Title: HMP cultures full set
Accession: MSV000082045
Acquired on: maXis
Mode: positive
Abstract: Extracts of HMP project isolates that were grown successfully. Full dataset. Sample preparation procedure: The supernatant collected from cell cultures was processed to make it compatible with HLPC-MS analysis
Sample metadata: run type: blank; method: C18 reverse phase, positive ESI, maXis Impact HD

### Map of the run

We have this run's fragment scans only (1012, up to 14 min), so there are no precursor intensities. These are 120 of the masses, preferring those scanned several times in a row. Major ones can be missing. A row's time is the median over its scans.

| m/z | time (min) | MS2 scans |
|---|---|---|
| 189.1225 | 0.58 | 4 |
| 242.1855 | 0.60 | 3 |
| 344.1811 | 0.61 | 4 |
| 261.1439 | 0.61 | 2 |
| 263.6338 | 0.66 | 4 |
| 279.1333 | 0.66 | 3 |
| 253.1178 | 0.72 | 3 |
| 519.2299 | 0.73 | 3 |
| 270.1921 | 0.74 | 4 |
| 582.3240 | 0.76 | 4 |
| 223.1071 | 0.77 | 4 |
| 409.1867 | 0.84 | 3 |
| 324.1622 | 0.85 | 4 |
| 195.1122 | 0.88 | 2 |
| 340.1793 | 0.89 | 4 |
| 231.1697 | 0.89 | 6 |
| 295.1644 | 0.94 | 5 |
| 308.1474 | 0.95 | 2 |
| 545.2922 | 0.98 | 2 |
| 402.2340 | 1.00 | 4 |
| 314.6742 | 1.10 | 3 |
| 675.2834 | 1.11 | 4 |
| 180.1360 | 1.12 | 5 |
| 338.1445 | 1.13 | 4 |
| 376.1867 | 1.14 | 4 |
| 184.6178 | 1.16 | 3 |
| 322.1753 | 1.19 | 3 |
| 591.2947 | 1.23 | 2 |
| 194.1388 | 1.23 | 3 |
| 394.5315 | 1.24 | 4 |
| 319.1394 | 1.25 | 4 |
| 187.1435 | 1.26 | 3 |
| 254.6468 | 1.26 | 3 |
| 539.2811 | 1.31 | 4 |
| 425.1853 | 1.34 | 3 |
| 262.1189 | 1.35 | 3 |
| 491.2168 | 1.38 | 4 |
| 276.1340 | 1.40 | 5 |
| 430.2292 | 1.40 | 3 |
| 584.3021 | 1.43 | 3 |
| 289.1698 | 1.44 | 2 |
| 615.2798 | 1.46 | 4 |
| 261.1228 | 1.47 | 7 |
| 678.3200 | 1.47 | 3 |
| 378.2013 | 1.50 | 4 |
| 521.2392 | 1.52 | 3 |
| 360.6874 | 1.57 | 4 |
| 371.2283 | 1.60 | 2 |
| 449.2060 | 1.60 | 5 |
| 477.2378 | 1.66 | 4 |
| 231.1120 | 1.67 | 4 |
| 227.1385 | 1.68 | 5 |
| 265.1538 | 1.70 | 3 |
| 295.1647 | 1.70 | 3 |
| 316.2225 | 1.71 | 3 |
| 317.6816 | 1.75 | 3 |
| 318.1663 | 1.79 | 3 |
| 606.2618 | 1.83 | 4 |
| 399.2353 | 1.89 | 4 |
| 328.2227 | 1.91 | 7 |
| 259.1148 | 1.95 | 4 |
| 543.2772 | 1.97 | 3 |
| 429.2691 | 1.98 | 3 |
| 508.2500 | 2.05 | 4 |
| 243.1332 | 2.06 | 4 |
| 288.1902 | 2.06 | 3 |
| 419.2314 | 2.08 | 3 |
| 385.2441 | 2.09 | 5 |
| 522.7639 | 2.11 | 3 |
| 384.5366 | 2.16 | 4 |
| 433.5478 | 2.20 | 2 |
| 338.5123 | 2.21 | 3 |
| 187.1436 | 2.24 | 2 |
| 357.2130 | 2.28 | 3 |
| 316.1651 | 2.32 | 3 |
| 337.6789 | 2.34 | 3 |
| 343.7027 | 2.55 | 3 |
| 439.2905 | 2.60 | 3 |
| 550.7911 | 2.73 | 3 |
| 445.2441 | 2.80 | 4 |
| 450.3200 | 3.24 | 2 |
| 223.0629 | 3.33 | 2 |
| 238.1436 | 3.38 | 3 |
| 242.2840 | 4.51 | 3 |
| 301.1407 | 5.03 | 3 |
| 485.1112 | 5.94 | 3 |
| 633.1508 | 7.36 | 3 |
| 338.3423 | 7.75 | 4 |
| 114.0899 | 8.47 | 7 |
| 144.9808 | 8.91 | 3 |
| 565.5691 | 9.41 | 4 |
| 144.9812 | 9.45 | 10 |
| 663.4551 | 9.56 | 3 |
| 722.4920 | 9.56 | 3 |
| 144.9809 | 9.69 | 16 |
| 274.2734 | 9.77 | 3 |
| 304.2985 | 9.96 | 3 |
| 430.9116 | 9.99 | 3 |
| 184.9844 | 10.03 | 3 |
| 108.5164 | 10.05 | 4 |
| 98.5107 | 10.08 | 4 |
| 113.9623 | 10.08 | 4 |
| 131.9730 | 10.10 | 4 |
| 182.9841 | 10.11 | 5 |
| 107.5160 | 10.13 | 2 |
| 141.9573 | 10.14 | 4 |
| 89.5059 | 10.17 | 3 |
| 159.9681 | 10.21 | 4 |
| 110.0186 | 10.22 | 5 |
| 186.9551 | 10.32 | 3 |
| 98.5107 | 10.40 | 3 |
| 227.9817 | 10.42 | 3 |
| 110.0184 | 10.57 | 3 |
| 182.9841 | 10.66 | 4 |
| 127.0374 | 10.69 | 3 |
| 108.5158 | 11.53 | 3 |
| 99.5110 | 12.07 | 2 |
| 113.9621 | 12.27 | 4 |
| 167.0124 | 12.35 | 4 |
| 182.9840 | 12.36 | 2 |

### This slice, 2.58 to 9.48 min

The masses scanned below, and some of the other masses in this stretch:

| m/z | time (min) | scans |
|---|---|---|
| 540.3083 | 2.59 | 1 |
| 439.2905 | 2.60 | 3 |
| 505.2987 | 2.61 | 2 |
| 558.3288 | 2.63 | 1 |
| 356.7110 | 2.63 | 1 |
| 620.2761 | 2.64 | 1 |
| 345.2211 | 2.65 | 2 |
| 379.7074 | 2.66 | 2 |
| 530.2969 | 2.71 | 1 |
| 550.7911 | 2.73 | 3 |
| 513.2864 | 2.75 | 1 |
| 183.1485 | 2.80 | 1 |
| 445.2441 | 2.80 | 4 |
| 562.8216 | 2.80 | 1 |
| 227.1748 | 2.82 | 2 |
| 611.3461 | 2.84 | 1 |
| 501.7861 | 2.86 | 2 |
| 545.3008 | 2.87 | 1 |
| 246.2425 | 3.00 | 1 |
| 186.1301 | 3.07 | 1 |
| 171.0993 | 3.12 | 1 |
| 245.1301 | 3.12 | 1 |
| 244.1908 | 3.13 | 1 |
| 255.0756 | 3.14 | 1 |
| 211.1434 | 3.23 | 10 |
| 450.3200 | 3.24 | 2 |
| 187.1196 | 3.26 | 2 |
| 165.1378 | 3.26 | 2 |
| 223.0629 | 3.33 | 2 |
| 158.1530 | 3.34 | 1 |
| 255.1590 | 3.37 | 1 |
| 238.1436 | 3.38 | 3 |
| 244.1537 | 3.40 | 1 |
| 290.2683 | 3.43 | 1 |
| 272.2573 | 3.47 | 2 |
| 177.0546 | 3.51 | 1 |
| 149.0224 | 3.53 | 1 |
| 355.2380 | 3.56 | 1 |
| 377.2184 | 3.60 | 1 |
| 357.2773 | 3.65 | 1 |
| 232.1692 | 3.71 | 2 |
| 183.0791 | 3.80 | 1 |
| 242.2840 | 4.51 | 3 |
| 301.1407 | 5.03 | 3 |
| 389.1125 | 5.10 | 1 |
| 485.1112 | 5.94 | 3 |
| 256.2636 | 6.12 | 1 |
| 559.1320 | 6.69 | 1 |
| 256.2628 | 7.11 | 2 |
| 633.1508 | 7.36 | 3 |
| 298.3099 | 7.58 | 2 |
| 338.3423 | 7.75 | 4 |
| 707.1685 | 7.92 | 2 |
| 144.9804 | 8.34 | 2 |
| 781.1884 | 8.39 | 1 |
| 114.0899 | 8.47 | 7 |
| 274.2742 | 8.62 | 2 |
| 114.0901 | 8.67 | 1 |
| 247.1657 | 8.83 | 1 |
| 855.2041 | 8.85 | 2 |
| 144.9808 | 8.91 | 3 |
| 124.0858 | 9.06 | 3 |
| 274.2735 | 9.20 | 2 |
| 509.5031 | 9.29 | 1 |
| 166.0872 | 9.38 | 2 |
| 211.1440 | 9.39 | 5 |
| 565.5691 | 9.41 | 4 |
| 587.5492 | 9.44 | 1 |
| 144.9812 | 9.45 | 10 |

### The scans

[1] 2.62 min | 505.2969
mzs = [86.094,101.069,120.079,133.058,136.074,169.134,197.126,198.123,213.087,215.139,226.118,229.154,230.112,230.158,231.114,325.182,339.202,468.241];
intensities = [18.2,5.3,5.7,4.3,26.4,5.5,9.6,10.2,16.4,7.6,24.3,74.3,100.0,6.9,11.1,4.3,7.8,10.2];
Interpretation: Ion formula probably C26H41N4O6+.
Peak assignments:
- 86.094 C5H12N+
- 101.069 C4H9N2O+
- 120.079 C8H10N+
- 136.074 C8H10NO+
- 197.126 C10H17N2O2+
- 213.087 C9H13N2O4+
- 229.154 C11H21N2O3+
- 230.112 C9H16N3O4+
- 325.182 C15H25N4O4+

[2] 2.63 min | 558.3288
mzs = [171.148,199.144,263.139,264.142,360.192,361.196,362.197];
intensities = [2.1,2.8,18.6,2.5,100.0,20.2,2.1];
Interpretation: Likely CC(C)C(N)C(=O)NC(C(=O)N1CCCC1C(=O)N1CCCC1C(=O)NC(Cc1ccccc1)C(=O)O)C(C)C or a close isomer (C29H43N5O6, [M+H]+). Likely class: Polypeptides.
Peak assignments:
- 360.192 C21H28O5+•

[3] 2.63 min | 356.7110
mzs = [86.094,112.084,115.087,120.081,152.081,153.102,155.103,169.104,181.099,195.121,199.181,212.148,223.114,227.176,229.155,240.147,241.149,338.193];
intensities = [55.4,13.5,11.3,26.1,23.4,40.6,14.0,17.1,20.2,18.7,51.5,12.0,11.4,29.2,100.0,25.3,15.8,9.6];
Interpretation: Fragments with one fitting formula: 153.102 C8H13N2O+, 120.081 C8H10N+. Commonly read as 120.081 (phenylalanine immonium), though other structures fit. Formula: undetermined. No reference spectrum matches.

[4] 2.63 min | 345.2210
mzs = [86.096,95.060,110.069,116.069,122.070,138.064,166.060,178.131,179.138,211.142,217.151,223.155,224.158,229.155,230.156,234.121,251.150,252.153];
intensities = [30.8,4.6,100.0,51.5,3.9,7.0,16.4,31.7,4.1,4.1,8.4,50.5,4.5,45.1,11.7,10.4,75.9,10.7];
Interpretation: Reads as magnesium adduct ion (MgC13H34N2O5Na+).

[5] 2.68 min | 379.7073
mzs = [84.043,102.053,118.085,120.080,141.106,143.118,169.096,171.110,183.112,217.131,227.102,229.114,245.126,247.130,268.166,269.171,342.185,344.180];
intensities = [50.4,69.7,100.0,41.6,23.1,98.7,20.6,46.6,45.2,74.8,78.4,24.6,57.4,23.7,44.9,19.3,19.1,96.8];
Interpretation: Fragments with one fitting formula: 143.118 C7H15N2O+, 120.080 C8H10N+, 118.085 C5H12NO2+, 102.053 C4H8NO2+. Commonly read as 120.080 (phenylalanine immonium), though other structures fit. Formula: undetermined. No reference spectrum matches.

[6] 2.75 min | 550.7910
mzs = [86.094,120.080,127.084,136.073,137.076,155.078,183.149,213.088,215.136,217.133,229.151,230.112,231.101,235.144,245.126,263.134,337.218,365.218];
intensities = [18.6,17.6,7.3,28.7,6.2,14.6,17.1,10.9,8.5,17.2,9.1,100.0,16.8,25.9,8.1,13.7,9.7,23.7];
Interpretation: Fragments with one fitting formula: 120.080 C8H10N+. Commonly read as 120.080 (phenylalanine immonium), though other structures fit. Formula: undetermined. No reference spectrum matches.

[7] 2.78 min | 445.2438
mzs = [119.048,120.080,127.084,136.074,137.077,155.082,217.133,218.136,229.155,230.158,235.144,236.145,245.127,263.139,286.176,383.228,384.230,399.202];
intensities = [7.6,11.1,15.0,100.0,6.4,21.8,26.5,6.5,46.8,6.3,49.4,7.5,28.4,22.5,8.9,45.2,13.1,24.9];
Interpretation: Fragments with one fitting formula: 120.080 C8H10N+. Formula: undetermined. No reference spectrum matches.

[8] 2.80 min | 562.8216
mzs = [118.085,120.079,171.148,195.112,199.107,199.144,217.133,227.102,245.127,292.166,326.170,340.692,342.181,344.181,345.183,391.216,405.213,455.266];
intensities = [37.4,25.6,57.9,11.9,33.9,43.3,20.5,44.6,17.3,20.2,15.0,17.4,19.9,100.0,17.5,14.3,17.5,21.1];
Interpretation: Fragments with one fitting formula: 120.079 C8H10N+, 118.085 C5H12NO2+. Commonly read as 120.079 (phenylalanine immonium), though other structures fit. Formula: undetermined. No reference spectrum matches.

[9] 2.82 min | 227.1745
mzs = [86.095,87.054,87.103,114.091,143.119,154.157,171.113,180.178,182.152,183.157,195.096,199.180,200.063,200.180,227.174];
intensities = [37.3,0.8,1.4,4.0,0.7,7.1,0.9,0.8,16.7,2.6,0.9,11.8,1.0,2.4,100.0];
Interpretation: [M+H]+ of C12H22N2O2; a weak lead is Cyclo(L-leucyl-leucyl), CC(C)CC1NC(=O)C(CC(C)C)NC1=O or something close to it. Likely class: Carboxylic acids and derivatives.
Peak assignments:
- 86.095 C5H12N+
- 114.091 C6H12NO+
- 154.157 C10H20N+ (C2H3NO2 lost)
- 182.152 C11H20NO+ (CH3NO lost)
- 199.180 C11H23N2O+ (CO lost)
- 227.174 precursor

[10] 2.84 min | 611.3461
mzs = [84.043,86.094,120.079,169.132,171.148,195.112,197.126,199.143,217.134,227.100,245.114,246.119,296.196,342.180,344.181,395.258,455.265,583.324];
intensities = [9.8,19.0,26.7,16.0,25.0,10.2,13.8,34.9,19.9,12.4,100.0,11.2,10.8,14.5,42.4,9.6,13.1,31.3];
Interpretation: Fragments with one fitting formula: 171.148 C9H19N2O+, 84.043 C4H6NO+. Formula: undetermined. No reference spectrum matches.

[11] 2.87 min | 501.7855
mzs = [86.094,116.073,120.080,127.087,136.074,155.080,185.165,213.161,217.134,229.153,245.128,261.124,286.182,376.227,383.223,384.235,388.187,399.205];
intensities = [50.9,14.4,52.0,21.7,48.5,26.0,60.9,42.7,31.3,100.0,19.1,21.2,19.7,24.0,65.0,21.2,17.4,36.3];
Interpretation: Fragments with one fitting formula: 127.087 C6H11N2O+, 120.080 C8H10N+. Commonly read as 120.080 (phenylalanine immonium), though other structures fit. Formula: undetermined. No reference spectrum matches.

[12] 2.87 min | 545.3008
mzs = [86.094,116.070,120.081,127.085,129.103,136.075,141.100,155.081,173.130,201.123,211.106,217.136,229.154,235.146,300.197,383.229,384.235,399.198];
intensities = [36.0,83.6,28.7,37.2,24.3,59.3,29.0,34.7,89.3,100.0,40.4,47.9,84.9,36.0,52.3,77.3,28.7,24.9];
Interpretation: Fragments with one fitting formula: 120.081 C8H10N+, 116.070 C5H10NO2+. Commonly read as 120.081 (phenylalanine immonium), though other structures fit. Formula: undetermined. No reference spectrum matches.

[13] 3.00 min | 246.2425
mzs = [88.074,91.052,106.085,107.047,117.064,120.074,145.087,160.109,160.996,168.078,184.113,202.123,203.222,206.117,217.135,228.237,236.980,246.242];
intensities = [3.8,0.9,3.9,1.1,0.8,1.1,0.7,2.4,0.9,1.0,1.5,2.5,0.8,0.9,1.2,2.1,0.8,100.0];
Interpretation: Composition C14H32NO2+; not identified further.

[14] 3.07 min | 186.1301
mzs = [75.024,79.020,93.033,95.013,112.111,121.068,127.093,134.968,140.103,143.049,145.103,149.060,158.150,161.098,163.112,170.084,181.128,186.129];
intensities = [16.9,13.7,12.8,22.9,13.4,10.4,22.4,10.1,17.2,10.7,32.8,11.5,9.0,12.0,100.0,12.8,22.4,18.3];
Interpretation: Fragments with one fitting formula: 112.111 C7H14N+. Formula: undetermined. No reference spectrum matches.

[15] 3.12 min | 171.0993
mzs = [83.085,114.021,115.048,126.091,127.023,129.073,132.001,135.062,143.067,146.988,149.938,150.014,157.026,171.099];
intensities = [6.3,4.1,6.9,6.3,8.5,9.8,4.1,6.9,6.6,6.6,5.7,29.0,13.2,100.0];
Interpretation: Neutral losses: C2H4 to 143.067. Fragments with one fitting formula: 126.091 C7H12NO+, 115.048 C4H7N2O2+, 83.085 C6H11+. Formula: undetermined. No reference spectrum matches.

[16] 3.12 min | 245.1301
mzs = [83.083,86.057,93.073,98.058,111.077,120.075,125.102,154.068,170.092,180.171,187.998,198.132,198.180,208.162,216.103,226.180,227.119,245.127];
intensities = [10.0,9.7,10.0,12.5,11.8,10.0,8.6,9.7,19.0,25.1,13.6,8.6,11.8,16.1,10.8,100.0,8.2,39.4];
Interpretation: Ion formula probably C14H17N2O2+. A better scan would help confirm this. Much of the strong signal is not assigned to this ion.

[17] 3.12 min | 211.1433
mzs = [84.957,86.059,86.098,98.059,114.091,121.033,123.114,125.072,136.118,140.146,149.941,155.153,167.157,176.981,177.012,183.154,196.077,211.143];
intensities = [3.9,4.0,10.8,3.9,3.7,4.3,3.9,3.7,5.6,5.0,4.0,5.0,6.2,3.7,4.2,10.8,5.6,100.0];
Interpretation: Composition C11H19N2O2+; not identified further. A better scan would help confirm this.

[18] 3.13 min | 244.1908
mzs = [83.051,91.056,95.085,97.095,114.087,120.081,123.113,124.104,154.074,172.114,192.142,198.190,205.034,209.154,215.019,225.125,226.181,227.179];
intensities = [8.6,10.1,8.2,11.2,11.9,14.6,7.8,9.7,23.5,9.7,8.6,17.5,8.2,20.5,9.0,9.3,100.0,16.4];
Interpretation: C13H26NO3+; most likely C13H25NO3 as [M+H]+. No structure assigned.

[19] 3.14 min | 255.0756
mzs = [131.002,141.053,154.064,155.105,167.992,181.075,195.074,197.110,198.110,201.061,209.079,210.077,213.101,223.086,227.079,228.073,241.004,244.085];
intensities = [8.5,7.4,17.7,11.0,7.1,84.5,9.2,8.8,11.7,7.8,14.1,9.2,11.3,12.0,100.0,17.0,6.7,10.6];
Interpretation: Neutral losses: CO to 227.079, C2H2O3 to 181.075. Tentative formulas, best first: C14H11N2O3+ 0.43. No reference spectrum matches.

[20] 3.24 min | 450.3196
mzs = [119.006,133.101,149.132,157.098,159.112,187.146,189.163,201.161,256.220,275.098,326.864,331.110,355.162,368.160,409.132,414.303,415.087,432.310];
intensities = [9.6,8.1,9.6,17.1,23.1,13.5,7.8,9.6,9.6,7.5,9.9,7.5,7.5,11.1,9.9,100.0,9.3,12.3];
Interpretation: Ion formula probably C26H44NO5+.

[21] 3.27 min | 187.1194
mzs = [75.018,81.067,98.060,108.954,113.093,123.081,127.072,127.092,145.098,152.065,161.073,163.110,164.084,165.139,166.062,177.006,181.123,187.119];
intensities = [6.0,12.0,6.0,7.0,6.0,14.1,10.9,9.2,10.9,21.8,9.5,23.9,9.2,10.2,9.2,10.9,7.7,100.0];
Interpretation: Composition C10H16N2Na+; not identified further. Another ion of the same compound would help confirm this.

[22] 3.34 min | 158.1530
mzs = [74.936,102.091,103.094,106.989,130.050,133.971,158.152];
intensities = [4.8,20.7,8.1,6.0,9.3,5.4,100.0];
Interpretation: Ion formula probably C9H20NO+.

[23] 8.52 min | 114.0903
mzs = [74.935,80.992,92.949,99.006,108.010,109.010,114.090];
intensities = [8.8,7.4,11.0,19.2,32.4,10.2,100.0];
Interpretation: Ion formula probably C6H12NO+. A better scan would help confirm this.

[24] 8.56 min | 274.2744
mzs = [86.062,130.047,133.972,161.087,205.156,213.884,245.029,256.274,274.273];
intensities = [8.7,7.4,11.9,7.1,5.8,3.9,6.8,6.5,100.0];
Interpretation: Ion formula probably C16H36NO2+.

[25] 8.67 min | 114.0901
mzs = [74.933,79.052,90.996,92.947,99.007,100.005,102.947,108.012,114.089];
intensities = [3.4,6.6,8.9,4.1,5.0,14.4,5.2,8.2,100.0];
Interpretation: Neutral losses: H2O + NH3 to 79.052. Formula: undetermined. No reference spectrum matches.

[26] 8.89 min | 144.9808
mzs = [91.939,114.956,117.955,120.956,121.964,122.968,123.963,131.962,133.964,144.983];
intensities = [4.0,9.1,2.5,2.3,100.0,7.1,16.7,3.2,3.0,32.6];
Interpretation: Likely inorganic or metal-containing ion.

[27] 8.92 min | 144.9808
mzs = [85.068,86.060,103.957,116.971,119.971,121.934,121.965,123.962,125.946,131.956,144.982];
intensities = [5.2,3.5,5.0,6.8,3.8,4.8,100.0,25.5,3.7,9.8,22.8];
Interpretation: Likely inorganic or metal-containing ion.

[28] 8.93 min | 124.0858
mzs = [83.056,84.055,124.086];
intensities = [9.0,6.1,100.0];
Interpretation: Ion formula probably C6H10N3+. A better scan would help confirm this.

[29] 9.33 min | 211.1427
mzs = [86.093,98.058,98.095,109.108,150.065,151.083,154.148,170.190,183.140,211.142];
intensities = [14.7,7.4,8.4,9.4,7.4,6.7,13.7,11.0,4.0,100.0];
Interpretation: Composition C11H19N2O2+; not identified further. A better scan would help confirm this.

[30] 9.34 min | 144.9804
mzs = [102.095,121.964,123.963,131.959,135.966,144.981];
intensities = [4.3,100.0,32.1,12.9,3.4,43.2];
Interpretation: Likely inorganic or metal-containing ion.

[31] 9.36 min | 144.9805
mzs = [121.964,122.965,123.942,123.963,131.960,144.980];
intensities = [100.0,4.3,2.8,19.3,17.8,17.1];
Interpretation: Likely inorganic or metal-containing ion.

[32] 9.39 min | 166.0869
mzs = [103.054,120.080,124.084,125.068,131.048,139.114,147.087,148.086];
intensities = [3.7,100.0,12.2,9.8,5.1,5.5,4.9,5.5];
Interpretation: [M+H]+ of C9H11NO2, probably Phenylalanine, NC(Cc1ccccc1)C(=O)O. Likely class: Carboxylic acids and derivatives.
Possible structures for C9H11NO2 [M+H]+ (probability):
- Phenylalanine, NC(Cc1ccccc1)C(=O)O: 74%
- not listed: 26%
Peak assignments:
- 120.080 C8H10N+ phenylalanine immonium
- 131.048 C9H7O+ (H2O + NH3 lost)

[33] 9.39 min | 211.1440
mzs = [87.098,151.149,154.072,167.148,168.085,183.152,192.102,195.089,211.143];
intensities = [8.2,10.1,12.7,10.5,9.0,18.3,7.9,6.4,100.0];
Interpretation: Ion formula probably C11H19N2O2+.

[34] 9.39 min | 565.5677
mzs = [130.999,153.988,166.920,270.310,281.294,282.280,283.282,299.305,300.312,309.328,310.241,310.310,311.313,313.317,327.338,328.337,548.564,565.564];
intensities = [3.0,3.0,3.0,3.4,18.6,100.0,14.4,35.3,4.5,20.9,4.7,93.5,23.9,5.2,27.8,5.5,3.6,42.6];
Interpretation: Composition C36H73N2O2+; not identified further. A better scan would help confirm this.

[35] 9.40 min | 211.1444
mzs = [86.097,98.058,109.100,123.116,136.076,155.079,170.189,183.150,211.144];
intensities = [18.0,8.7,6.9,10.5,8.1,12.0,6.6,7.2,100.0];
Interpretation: [M+H]+ of C11H18N2O2; a weak lead is Cyclo(proline-leucine), CC(C)CC1NC(=O)C2CCCN2C1=O or something close to it. Likely class: Carboxylic acids and derivatives.
Peak assignments:
- 86.097 C5H12N+
- 98.058 C5H8NO+
- 109.100 C8H13+
- 123.116 C9H15+ (C2H4N2O2 lost)
- 136.076 C8H10NO+ (C3H9NO lost)
- 155.079 C7H11N2O2+ (C4H8 lost)
- 211.144 precursor

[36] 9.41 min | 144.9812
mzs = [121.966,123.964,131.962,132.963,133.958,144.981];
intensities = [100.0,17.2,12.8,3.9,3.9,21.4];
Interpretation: Likely inorganic or metal-containing ion.

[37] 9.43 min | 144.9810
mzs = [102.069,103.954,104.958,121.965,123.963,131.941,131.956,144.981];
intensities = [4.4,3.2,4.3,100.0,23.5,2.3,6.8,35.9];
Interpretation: Likely inorganic or metal-containing ion.

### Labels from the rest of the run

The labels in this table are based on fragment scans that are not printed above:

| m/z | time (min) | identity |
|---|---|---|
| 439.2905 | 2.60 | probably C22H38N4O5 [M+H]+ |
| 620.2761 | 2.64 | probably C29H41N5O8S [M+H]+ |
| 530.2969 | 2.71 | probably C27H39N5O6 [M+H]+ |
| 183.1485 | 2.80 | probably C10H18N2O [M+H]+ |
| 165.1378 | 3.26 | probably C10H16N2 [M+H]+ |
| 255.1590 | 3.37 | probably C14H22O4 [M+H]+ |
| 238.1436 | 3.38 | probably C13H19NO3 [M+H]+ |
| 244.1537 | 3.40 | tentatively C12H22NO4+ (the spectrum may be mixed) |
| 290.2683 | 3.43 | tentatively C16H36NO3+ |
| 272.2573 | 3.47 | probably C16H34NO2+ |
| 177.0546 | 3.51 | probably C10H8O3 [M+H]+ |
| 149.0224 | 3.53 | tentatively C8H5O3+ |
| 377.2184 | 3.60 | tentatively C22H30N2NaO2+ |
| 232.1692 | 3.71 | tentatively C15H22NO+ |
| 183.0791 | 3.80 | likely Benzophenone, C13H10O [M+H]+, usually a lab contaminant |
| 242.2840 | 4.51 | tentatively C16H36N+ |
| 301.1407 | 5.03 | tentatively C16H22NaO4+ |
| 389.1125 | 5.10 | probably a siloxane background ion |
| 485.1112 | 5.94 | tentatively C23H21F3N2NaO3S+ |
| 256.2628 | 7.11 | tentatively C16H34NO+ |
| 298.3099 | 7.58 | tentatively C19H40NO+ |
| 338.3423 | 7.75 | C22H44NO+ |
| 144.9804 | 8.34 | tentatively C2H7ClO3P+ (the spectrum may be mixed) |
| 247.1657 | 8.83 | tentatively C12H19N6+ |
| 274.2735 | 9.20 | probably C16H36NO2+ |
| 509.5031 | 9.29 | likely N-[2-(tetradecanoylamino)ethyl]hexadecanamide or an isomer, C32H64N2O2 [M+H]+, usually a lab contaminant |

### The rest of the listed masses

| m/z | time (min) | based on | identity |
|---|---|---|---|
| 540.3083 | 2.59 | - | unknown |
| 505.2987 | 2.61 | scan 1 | tentatively C26H41N4O6+ |
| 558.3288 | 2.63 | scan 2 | likely CC(C)C(N)C(=O)NC(C(=O)N1CCCC1C(=O)N1CCCC1C(=O)NC(Cc1ccccc1)C(=O)O)C(C)C or an isomer, C29H43N5O6 [M+H]+ |
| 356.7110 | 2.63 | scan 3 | unknown |
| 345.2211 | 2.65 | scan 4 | probably a magnesium adduct ion |
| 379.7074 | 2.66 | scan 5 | unknown |
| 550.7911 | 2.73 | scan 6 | unknown |
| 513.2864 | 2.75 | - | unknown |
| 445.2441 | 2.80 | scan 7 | unknown |
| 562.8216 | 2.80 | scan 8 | unknown |
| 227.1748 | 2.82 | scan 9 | tentatively Cyclo(L-leucyl-leucyl) or an isomer, C12H22N2O2 [M+H]+ |
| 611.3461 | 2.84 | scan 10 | unknown |
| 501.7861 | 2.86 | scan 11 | unknown |
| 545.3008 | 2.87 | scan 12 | unknown |
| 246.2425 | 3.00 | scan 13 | probably C14H32NO2+ |
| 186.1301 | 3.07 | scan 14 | unknown |
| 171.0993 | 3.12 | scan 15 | unknown |
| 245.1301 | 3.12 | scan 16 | tentatively C14H17N2O2+ (the spectrum may be mixed) |
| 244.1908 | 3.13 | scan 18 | probably C13H25NO3 [M+H]+ |
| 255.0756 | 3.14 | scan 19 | unknown |
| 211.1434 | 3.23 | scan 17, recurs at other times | probably C11H19N2O2+ (perhaps background, or a peak's tail) |
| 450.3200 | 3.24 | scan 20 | tentatively C26H44NO5+ |
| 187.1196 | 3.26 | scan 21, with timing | probably [M+Na]+ of the molecule that gives 165.1378 (C10H16N2) |
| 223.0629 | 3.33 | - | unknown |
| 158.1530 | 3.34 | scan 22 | tentatively C9H20NO+ |
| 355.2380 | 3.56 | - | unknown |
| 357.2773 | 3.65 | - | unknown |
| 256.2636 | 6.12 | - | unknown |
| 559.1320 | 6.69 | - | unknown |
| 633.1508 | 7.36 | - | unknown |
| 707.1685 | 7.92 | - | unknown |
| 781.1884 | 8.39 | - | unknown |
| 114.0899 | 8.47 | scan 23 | tentatively C6H12NO+ |
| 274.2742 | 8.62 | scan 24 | tentatively C16H36NO2+ |
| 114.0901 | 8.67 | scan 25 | unknown |
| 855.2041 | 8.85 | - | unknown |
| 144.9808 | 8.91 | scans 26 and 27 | probably an inorganic or metal-containing ion |
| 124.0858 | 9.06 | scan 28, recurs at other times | tentatively C6H10N3+ (perhaps background, or a peak's tail) |
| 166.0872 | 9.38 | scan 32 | likely Phenylalanine, C9H11NO2 [M+H]+ |
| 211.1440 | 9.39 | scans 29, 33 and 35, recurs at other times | tentatively Cyclo(proline-leucine) or an isomer, C11H18N2O2 [M+H]+ (perhaps background, or a peak's tail) |
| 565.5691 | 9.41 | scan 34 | probably C36H73N2O2+ |
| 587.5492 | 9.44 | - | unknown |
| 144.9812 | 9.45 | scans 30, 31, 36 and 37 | probably an inorganic or metal-containing ion |

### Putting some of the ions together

- At 3.26 min, 2 masses probably come from one molecule, C10H16N2: 165.1378 [M+H]+ and 187.1196 [M+Na]+.